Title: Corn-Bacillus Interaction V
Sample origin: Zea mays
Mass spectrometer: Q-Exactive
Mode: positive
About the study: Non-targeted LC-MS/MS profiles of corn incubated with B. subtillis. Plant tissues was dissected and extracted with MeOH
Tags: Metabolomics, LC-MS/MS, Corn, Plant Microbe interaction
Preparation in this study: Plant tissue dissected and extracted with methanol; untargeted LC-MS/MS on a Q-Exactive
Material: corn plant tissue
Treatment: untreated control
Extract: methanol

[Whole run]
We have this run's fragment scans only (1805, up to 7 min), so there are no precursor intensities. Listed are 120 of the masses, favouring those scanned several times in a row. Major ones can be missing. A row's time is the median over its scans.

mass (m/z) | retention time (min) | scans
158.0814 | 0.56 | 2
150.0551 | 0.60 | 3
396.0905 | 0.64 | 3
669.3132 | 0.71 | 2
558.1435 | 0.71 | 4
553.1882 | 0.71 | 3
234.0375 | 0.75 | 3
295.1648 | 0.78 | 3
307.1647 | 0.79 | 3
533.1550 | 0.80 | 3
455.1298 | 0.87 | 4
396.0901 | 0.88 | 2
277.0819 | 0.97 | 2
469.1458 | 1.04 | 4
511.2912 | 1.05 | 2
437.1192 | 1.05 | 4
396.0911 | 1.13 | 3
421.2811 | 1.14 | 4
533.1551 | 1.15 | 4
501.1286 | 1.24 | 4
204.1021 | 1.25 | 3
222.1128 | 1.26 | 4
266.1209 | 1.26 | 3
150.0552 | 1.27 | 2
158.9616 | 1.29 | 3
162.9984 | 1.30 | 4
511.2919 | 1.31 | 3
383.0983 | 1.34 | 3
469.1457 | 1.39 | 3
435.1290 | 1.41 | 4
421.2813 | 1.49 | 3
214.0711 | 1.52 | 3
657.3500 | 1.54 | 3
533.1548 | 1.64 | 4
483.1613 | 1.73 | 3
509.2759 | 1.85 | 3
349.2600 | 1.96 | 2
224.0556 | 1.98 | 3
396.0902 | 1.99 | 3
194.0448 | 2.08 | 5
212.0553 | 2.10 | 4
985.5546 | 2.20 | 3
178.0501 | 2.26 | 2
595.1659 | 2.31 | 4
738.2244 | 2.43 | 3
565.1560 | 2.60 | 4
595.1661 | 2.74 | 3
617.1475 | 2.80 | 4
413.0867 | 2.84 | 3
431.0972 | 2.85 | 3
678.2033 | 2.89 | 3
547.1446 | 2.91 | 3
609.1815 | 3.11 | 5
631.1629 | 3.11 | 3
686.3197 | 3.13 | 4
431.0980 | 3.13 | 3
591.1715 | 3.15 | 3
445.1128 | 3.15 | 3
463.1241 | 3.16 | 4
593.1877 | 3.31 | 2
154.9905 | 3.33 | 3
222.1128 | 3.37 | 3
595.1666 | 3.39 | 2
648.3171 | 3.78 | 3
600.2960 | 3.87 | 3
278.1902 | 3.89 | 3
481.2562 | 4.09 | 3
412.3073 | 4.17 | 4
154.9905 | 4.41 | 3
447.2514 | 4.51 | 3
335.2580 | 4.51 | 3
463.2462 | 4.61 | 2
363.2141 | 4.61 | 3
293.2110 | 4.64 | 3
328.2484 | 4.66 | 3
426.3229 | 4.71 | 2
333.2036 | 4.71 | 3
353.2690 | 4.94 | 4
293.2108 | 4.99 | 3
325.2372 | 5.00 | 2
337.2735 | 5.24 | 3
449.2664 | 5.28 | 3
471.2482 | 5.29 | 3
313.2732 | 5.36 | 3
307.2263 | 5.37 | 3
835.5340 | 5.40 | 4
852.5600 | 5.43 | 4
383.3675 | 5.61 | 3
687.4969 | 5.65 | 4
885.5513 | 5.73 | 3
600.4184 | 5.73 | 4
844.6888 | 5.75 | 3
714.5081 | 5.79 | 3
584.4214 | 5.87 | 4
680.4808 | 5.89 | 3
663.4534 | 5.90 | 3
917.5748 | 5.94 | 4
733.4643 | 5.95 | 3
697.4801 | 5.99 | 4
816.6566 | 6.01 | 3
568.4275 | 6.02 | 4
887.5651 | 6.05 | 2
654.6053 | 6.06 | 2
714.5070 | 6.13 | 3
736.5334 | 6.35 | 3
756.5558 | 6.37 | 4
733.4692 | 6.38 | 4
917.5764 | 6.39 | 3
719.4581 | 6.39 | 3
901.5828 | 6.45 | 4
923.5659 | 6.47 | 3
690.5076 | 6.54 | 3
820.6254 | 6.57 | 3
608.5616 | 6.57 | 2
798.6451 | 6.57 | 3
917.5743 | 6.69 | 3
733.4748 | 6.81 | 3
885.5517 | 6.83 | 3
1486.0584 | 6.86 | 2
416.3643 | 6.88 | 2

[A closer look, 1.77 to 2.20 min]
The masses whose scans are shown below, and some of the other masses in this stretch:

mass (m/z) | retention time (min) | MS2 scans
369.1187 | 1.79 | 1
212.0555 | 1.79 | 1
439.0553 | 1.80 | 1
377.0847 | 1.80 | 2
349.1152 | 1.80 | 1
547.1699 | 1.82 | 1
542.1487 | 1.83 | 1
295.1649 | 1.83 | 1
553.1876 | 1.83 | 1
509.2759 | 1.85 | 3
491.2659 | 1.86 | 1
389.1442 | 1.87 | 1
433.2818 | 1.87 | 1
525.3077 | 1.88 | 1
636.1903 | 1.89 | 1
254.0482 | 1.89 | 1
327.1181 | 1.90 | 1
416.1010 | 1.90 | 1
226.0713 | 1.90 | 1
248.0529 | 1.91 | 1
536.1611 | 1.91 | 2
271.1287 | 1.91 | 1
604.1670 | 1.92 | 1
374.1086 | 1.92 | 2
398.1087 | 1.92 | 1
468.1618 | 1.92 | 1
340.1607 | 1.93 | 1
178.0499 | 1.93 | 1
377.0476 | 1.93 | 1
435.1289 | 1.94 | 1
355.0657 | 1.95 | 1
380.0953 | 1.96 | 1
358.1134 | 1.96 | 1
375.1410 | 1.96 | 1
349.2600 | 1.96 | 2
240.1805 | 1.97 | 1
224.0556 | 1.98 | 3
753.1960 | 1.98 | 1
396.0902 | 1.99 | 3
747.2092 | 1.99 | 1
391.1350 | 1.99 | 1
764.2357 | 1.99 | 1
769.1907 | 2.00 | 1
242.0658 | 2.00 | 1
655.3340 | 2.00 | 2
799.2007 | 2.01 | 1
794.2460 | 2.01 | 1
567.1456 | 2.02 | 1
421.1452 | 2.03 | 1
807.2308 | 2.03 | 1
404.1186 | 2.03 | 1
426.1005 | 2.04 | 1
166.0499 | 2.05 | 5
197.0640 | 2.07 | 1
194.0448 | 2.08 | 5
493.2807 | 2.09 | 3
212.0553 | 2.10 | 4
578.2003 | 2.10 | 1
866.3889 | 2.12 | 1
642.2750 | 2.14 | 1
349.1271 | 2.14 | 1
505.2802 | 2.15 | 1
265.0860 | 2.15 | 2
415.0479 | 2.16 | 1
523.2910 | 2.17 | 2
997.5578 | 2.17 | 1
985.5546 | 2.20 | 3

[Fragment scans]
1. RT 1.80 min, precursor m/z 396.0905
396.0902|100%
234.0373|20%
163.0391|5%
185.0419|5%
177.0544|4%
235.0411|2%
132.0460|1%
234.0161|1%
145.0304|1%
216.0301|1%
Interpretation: Tentatively DIMBOA + O-Hex, COc1ccc2c(c1)OC(OC1OC(CO)C(O)C(O)C1O)C(=O)N2O or a related isomer (C15H19NO10, [M+Na]+).

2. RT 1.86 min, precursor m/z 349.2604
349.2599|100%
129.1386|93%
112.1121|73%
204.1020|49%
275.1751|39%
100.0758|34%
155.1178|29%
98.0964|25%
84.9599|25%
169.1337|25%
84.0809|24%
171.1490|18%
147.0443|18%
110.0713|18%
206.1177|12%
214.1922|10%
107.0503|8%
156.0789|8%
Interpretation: Tentative composition C19H33N4O2+. May be an in-source fragment.

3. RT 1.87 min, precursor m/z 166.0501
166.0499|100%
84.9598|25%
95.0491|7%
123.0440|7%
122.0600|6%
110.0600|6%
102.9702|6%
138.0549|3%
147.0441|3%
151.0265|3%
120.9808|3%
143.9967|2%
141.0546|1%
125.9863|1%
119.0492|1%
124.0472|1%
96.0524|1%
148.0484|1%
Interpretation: The ion is C8H8NO3+. May be an in-source fragment.

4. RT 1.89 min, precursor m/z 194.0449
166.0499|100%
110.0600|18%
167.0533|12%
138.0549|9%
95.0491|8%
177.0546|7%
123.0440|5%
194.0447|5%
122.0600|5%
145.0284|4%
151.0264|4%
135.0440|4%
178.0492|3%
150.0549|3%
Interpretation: Fragment formulas: 166.0499 C8H8NO3+, 110.0600 C6H8NO+. The ion is C9H8NO4+. May be an in-source fragment.

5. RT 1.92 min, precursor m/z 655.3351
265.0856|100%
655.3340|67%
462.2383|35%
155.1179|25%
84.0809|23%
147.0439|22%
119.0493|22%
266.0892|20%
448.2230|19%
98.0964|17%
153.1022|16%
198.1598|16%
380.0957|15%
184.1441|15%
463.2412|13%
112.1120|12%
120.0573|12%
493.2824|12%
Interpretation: Tentative composition C34H47N4O9+.

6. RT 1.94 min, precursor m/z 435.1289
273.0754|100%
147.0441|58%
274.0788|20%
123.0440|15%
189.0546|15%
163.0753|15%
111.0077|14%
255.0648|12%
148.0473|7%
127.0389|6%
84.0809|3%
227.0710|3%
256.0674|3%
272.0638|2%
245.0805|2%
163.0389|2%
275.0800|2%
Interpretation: Peaks explained: 273.0754 C15H13O5+, 147.0441 C9H7O2+. Likely formula C21H22O10 ([M+H]+, ion C21H23O10+).

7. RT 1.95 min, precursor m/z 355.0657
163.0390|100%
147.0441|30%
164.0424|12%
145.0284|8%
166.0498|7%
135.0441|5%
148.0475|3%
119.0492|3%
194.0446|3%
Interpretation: Likely formula C15H14O10 ([M+H]+, ion C15H15O10+). This ion alone may not settle the call.

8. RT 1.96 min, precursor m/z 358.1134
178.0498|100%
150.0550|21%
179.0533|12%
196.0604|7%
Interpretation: [M+H]+ of C15H19NO9; probably HMBOA + O-Hex, COc1ccc2c(c1)OC(OC1OC(CO)C(O)C(O)C1O)C(=O)N2 or a near isomer.

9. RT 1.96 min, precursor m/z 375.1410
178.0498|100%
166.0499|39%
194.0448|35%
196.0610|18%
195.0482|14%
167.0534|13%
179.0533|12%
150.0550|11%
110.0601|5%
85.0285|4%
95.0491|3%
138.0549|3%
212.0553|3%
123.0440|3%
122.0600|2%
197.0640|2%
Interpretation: Appears at about the same time as scan 8, and together they fit one molecule, C15H19NO9, as [M+H]+ there and [M+NH4]+ here. So this ion is probably C15H23N2O9+.
Possible structures for C15H19NO9 [M+NH4]+ (probability): HMBOA + O-Hex, COc1ccc2c(c1)OC(OC1OC(CO)C(O)C(O)C1O)C(=O)N2 (0.40); COc1ccc2c(c1)OC(C1OC(CO)C(O)C(O)C1O)C(=O)N2O (0.03); other (0.57)

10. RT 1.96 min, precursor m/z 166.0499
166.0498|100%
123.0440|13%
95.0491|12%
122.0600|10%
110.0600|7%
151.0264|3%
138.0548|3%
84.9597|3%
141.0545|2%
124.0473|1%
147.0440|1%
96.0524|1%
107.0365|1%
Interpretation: Fragment formulas: 138.0548 C7H8NO2+, 123.0440 C7H7O2+, 122.0600 C7H8NO+, 110.0600 C6H8NO+, 95.0491 C6H7O+. Level 3: C8H7NO3 | [M+H]+ | Coixol or isomer | COc1ccc2[nH]c(=O)oc2c1

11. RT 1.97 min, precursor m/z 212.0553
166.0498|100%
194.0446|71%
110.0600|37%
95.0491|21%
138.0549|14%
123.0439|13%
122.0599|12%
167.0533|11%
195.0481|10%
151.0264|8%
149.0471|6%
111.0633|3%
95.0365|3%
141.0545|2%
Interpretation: Assigned ions: 194.0446 C9H8NO4+, 166.0498 C8H8NO3+. The ion is C9H10NO5+.

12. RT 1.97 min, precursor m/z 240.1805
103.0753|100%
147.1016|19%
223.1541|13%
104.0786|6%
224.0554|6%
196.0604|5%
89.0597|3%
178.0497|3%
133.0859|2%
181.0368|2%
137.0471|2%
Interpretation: Peaks explained: 223.1541 C10H23O5+, 147.1016 C7H15O3+, 103.0753 C5H11O2+. [M+NH4]+ of C10H22O5: Tetraglyme, COCCOCCOCCOCCOC.
Possible structures for C10H22O5 [M+NH4]+ (probability): Tetraglyme, COCCOCCOCCOCCOC (0.98); other (0.02)

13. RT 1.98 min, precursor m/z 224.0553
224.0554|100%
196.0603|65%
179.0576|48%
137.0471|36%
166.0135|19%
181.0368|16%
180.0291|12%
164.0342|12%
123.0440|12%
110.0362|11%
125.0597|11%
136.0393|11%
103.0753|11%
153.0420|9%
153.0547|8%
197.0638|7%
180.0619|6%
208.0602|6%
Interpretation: Assigned ions: 196.0603 C9H10NO4+, 180.0291 C8H6NO4+, 166.0135 C7H4NO4+, 164.0342 C8H6NO3+. The ion is C10H10NO5+. May be an in-source fragment.

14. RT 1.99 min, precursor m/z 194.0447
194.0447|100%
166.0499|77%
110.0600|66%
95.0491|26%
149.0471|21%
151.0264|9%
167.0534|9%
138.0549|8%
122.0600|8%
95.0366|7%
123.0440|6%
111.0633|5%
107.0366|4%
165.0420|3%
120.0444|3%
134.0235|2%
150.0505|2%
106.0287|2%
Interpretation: The ion is C9H8NO4+. May be an in-source fragment.

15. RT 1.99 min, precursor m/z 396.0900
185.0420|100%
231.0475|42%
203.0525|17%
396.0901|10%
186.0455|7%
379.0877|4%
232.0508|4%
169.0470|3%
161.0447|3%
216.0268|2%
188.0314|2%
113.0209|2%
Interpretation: Fragments: 231.0475 C7H12NaO7+, 203.0525 C6H12NaO6+, 185.0420 C6H10NaO5+. [M+Na]+ of C15H19NO10; probably DIMBOA + O-Hex, COc1ccc2c(c1)OC(OC1OC(CO)C(O)C(O)C1O)C(=O)N2O or a near isomer.

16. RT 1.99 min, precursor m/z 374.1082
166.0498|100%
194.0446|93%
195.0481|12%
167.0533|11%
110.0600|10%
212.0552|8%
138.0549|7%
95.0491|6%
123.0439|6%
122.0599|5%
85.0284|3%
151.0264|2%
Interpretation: Comes out with scan 15, and together they fit one molecule, C15H19NO10, as [M+Na]+ there and [M+H]+ here. Losses: C6H10O5 (an anhydrohexose) to 212.0552, C6H12O6 (a hexose) to 194.0446. Tentative: DIMBOA + O-Hex (C15H19NO10, [M+H]+), C1(O)C(CO)OC(OC2Oc3cc(OC)ccc3N(O)C2=O)C(O)C1O, or a close isomer.

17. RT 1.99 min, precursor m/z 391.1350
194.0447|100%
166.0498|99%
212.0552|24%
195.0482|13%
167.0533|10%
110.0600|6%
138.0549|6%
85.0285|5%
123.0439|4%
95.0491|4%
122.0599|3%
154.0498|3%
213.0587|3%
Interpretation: Elutes with scan 15, and together they fit one molecule, C15H19NO10, as [M+Na]+ there and [M+NH4]+ here. [M+NH4]+ of C15H19NO10: DIMBOA + O-Hex, COc1ccc2c(c1)OC(OC1OC(CO)C(O)C(O)C1O)C(=O)N2O, or an isomer much like it.

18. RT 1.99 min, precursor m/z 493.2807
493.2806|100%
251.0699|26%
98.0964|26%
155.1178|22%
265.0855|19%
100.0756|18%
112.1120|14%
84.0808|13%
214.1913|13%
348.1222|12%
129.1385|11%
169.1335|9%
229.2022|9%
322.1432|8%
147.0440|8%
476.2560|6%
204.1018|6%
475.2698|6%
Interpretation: Likely formula C28H36N4O4 ([M+H]+, ion C28H37N4O4+).
Possible structures for C28H36N4O4 [M+H]+ (probability): O=C1C2c3cc(ccc3OC2c2ccc(O)cc2)C2CC(O)=NCCCN1CCCCNCCCN2 (0.28); O=C1CC2NCCCNCCCCN(CCCN1)C(=O)C=Cc1ccc(O)c(c1)Oc1ccc2cc1 (0.17); O=C1CC2NCCCCNCCCN(CCCN1)C(=O)C1c3cc2ccc3OC1c1ccc(O)cc1 (0.05); O=C1CC2NCCCNCCCCN(CCCN1)C(=O)C1c3c(cccc32)OC1c1ccc(O)cc1 (0.04); other (0.46)

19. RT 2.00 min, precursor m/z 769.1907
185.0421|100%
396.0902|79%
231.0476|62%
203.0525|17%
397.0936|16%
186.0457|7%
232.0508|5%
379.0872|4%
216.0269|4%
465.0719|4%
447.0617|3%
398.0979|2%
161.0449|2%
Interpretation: Comes out with scan 15, and together they fit one molecule, C15H19NO10, as [M+Na]+ there and [2M+Na]+ here. The ion is then C30H38N2NaO20+.

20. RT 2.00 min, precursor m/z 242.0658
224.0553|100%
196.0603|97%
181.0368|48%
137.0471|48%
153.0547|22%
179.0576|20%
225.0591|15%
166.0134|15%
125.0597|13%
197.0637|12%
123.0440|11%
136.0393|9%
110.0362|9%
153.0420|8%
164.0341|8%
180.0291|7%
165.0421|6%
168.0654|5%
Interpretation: Assigned ions: 224.0553 C10H10NO5+, 196.0603 C9H10NO4+, 166.0134 C7H4NO4+, 153.0547 C8H9O3+, 125.0597 C7H9O2+, 123.0440 C7H7O2+. The ion is C10H12NO6+.

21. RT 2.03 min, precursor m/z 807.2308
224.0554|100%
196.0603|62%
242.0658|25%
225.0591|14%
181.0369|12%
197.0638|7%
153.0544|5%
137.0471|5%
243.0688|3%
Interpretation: Peaks explained: 224.0554 C10H10NO5+, 196.0603 C9H10NO4+. The ion is C32H43N2O22+.

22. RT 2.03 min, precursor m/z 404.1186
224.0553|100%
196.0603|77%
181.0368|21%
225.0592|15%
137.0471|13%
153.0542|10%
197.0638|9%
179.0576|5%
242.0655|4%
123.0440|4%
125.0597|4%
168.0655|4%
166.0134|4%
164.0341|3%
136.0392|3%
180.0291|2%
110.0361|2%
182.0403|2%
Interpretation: Tentatively COc1ccc2c(c1OC)OC(OC1OC(CO)C(O)C(O)C1O)C(=O)N2O or a related isomer (C16H21NO11, [M+H]+). Class: Organooxygen compounds.

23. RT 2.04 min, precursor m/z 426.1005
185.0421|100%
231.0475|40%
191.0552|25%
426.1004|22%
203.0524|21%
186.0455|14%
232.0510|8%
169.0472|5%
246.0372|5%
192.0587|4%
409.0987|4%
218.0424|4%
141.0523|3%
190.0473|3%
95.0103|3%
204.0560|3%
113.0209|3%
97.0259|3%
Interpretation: Appears at about the same time as scan 22, and together they fit one molecule, C16H21NO11, as [M+H]+ there and [M+Na]+ here. The ion is then C16H21NNaO11+.
Possible structures for C16H21NO11 [M+Na]+ (probability): COc1ccc2c(c1OC)OC(OC1OC(CO)C(O)C(O)C1O)C(=O)N2O (0.46); COc1ccc2c(c1)OC(O)(C1(O)C(O)OC(CO)C(O)C1O)C(=O)N2OC (0.05); COc1cc2c(cc1OC)N(O)C(=O)C(OC1OC(CO)C(O)C(O)C1O)O2 (in silico) (0.04); COc1c(CO)ccc2c1OC(OC1OC(CO)C(O)C(O)C1O)C(=O)N2O (0.04); other (0.41)

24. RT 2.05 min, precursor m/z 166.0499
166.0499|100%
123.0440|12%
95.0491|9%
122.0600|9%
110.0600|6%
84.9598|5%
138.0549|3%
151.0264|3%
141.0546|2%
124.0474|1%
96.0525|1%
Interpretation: The precursor loses CO (carbon monoxide) to 138.0549. [M+H]+ of C8H7NO3. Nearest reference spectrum Coixol, c1(OC)ccc2[nH]c(=O)oc2c1; the fit is partial, so an isomer is as likely.

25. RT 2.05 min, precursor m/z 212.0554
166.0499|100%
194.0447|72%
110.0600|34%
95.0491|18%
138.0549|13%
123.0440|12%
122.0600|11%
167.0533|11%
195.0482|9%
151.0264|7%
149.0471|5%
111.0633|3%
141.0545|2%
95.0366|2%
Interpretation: Assigned ions: 194.0447 C9H8NO4+, 166.0499 C8H8NO3+, 110.0600 C6H8NO+, 95.0491 C6H7O+. The ion is C9H10NO5+. Class: Benzoxazines.

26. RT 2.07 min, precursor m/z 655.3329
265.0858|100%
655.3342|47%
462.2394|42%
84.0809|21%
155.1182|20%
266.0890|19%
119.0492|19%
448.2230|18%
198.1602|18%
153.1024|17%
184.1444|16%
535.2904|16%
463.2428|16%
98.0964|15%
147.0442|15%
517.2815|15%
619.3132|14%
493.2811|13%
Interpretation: Assigned product ions: 462.2394 C27H32N3O4+, 448.2230 C26H30N3O4+, 265.0858 C17H13O3+, 155.1182 C8H15N2O+, 119.0492 C8H7O+, 84.0809 C5H10N+. Tentative composition C34H47N4O9+.

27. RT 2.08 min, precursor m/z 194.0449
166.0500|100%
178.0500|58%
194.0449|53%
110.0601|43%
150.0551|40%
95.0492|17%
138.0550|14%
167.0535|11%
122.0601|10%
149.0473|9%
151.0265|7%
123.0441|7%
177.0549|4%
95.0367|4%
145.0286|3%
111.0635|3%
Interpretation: The ion is C9H8NO4+.

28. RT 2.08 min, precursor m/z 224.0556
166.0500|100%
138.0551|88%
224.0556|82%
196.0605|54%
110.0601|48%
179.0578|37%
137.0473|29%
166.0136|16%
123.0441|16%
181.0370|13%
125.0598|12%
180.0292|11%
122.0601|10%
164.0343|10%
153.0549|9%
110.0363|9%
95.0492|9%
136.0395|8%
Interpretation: Assigned product ions: 196.0605 C9H10NO4+, 166.0500 C8H8NO3+, 138.0551 C7H8NO2+. The ion is C10H10NO5+.

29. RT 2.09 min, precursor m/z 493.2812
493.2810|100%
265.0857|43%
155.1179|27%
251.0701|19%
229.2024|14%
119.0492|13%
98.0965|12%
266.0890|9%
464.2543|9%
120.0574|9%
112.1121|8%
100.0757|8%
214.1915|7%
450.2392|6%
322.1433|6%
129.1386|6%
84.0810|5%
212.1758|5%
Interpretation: Assigned ions: 265.0857 C17H13O3+, 251.0701 C16H11O3+, 229.2024 C11H25N4O+, 155.1179 C8H15N2O+, 119.0492 C8H7O+, 98.0965 C6H12N+. Tentatively O=C1C2c3cc(ccc3OC2c2ccc(O)cc2)C2CC(O)=NCCCN1CCCCNCCCN2 or a related isomer (C28H36N4O4, [M+H]+). Class: 2-arylbenzofuran flavonoids.
Possible structures for C28H36N4O4 [M+H]+ (probability): O=C1C2c3cc(ccc3OC2c2ccc(O)cc2)C2CC(O)=NCCCN1CCCCNCCCN2 (0.35); O=C1CC2NCCCNCCCCN(CCCN1)C(=O)C=Cc1ccc(O)c(c1)Oc1ccc2cc1 (0.12); O=C1CC2NCCCNCCCCN(CCCN1)C(=O)C1c3c(cccc32)OC1c1ccc(O)cc1 (0.11); O=C1CC2NCCCCNCCCN(CCCN1)C(=O)C1c3cc2ccc3OC1c1ccc(O)cc1 (0.06); other (0.36)

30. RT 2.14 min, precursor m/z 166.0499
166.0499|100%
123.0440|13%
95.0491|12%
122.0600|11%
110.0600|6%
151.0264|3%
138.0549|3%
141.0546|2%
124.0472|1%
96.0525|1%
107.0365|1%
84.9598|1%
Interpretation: Tentative: Coixol (C8H7NO3, [M+H]+), COc1ccc2[nH]c(=O)oc2c1, or a close isomer.

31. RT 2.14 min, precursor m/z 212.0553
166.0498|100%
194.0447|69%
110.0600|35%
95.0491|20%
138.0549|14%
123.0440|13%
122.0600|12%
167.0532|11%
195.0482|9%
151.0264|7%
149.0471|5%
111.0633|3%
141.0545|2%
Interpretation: Likely DIMBOA, COc1ccc2c(c1)OC(O)C(=O)N2O (C9H9NO5, [M+H]+). Class: Benzoxazines.
Possible structures for C9H9NO5 [M+H]+ (probability): DIMBOA, COc1ccc2c(c1)OC(O)C(=O)N2O (0.80); other (0.20)

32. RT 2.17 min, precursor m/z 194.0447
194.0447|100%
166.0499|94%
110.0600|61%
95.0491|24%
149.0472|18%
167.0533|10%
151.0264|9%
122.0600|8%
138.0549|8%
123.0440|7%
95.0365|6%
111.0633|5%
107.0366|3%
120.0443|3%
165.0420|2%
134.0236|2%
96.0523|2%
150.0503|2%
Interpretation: Comes out with scan 31, and the two masses fit one molecule, C9H9NO5, as [M+H]+ there and [M+H-H2O]+ here. So this ion is probably C9H8NO4+.

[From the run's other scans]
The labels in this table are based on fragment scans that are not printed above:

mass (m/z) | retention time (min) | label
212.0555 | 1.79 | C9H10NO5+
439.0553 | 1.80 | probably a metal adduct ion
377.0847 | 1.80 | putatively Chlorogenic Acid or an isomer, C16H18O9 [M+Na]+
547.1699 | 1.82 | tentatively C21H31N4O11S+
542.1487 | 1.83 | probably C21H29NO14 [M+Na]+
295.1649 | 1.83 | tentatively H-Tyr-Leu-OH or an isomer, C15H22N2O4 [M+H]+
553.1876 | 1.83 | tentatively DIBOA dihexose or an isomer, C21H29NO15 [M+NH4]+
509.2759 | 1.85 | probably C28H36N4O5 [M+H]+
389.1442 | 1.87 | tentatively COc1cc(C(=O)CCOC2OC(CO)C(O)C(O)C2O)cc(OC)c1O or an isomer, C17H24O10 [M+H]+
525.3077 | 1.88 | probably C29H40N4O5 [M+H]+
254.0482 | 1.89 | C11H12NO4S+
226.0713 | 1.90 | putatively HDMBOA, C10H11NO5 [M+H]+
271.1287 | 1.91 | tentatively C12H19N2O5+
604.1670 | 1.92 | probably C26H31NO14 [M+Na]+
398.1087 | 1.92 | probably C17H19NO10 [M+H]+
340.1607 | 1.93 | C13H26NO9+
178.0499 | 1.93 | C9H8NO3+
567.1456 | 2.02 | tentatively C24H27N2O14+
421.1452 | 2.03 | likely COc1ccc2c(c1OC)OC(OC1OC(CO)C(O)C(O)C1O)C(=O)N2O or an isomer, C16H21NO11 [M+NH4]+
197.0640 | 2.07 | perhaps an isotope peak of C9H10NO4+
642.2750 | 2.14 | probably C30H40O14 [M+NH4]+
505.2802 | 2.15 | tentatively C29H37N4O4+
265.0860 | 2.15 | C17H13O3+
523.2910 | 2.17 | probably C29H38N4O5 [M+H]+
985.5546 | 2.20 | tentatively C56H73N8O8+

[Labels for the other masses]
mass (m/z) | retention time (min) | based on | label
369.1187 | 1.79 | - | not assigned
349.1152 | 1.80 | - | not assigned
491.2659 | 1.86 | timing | probably [M+H-H2O]+ of the molecule that gives 509.2759 (C28H36N4O5)
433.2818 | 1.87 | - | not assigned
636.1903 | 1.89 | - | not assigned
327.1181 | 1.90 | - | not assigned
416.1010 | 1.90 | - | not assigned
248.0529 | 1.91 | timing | probably [M+Na]+ of the molecule that gives 226.0713 (putatively HDMBOA)
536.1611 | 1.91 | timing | probably [M+H]+ of the molecule that gives 553.1876 (tentatively DIBOA dihexose or an isomer)
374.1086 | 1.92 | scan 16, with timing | probably [M+H]+ of the molecule that gives 391.1350 (DIMBOA + O-Hex or an isomer)
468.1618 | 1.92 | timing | probably [2M+NH4]+ of the molecule that gives 226.0713 (putatively HDMBOA)
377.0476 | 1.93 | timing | probably [M+Na]+ of the molecule that gives 355.0657 (C15H14O10)
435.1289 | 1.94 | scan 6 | probably C21H22O10 [M+H]+
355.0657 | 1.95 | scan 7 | probably C15H14O10 [M+H]+
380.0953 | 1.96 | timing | probably [M+Na]+ of the molecule that gives 358.1134 (likely HMBOA + O-Hex or an isomer)
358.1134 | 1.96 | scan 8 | likely HMBOA + O-Hex or an isomer, C15H19NO9 [M+H]+
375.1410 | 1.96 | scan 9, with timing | probably [M+NH4]+ of the molecule that gives 358.1134 (likely HMBOA + O-Hex or an isomer)
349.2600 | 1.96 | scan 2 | tentatively C19H33N4O2+
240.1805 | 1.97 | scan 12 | Tetraglyme, C10H22O5 [M+NH4]+, usually a lab contaminant
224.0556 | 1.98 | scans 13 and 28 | C10H10NO5+
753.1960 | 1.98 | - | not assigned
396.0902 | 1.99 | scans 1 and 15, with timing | probably [M+Na]+ of the molecule that gives 391.1350 (DIMBOA + O-Hex or an isomer)
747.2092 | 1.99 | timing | probably [2M+H]+ of the molecule that gives 391.1350 (DIMBOA + O-Hex or an isomer)
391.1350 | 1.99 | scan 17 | DIMBOA + O-Hex or an isomer, C15H19NO10 [M+NH4]+
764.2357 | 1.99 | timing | probably [2M+NH4]+ of the molecule that gives 391.1350 (DIMBOA + O-Hex or an isomer)
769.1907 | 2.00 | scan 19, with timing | probably [2M+Na]+ of the molecule that gives 391.1350 (DIMBOA + O-Hex or an isomer)
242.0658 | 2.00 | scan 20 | C10H12NO6+
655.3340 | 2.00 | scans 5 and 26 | tentatively C34H47N4O9+
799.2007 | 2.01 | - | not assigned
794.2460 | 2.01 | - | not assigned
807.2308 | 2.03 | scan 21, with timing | probably [2M+H]+ of the molecule that gives 421.1452 (C16H21NO11)
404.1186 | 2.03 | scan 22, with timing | probably [M+H]+ of the molecule that gives 421.1452 (C16H21NO11)
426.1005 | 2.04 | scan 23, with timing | probably [M+Na]+ of the molecule that gives 421.1452 (C16H21NO11)
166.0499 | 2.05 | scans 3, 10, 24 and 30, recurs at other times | tentatively Coixol or an isomer, C8H7NO3 [M+H]+ (perhaps background, or a peak's tail)
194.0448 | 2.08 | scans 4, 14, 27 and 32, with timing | probably [M+H-H2O]+ of the molecule that gives 212.0553 (likely DIMBOA)
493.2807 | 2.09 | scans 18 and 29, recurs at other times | tentatively O=C1C2c3cc(ccc3OC2c2ccc(O)cc2)C2CC(O)=NCCCN1CCCCNCCCN2 or an isomer, C28H36N4O4 [M+H]+ (perhaps background, or a peak's tail)
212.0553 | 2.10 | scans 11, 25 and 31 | likely DIMBOA, C9H9NO5 [M+H]+
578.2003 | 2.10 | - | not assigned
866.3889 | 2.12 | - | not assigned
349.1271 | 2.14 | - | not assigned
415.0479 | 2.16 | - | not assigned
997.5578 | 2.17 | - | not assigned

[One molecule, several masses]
- At 1.83 min, 2 masses probably come from one molecule, tentatively DIBOA dihexose or an isomer (C21H29NO15): 553.1876 [M+NH4]+ and 536.1611 [M+H]+.
- At 1.85 min, 2 masses probably come from one molecule, C28H36N4O5: 509.2759 [M+H]+ and 491.2659 [M+H-H2O]+.
- At 1.90 min, 3 masses probably come from one molecule, putatively HDMBOA (C10H11NO5): 226.0713 [M+H]+, 248.0529 [M+Na]+ and 468.1618 [2M+NH4]+.
- At 1.95 min, 2 masses probably come from one molecule, C15H14O10: 355.0657 [M+H]+ and 377.0476 [M+Na]+.
- At 1.96 min, 3 masses probably come from one molecule, likely HMBOA + O-Hex or an isomer (C15H19NO9): 358.1134 [M+H]+, 380.0953 [M+Na]+ and 375.1410 [M+NH4]+.
- At 1.99 min, 6 masses probably come from one molecule, DIMBOA + O-Hex or an isomer (C15H19NO10): 391.1350 [M+NH4]+, 374.1086 [M+H]+, 396.0902 [M+Na]+, 747.2092 [2M+H]+, 769.1907 [2M+Na]+ and 764.2357 [2M+NH4]+.
- At 2.03 min, 4 masses probably come from one molecule, likely COc1ccc2c(c1OC)OC(OC1OC(CO)C(O)C(O)C1O)C(=O)N2O or an isomer (C16H21NO11): 421.1452 [M+NH4]+, 404.1186 [M+H]+, 426.1005 [M+Na]+ and 807.2308 [2M+H]+.
- At 2.10 min, 2 masses probably come from one molecule, likely DIMBOA (C9H9NO5): 212.0553 [M+H]+ and 194.0448 [M+H-H2O]+.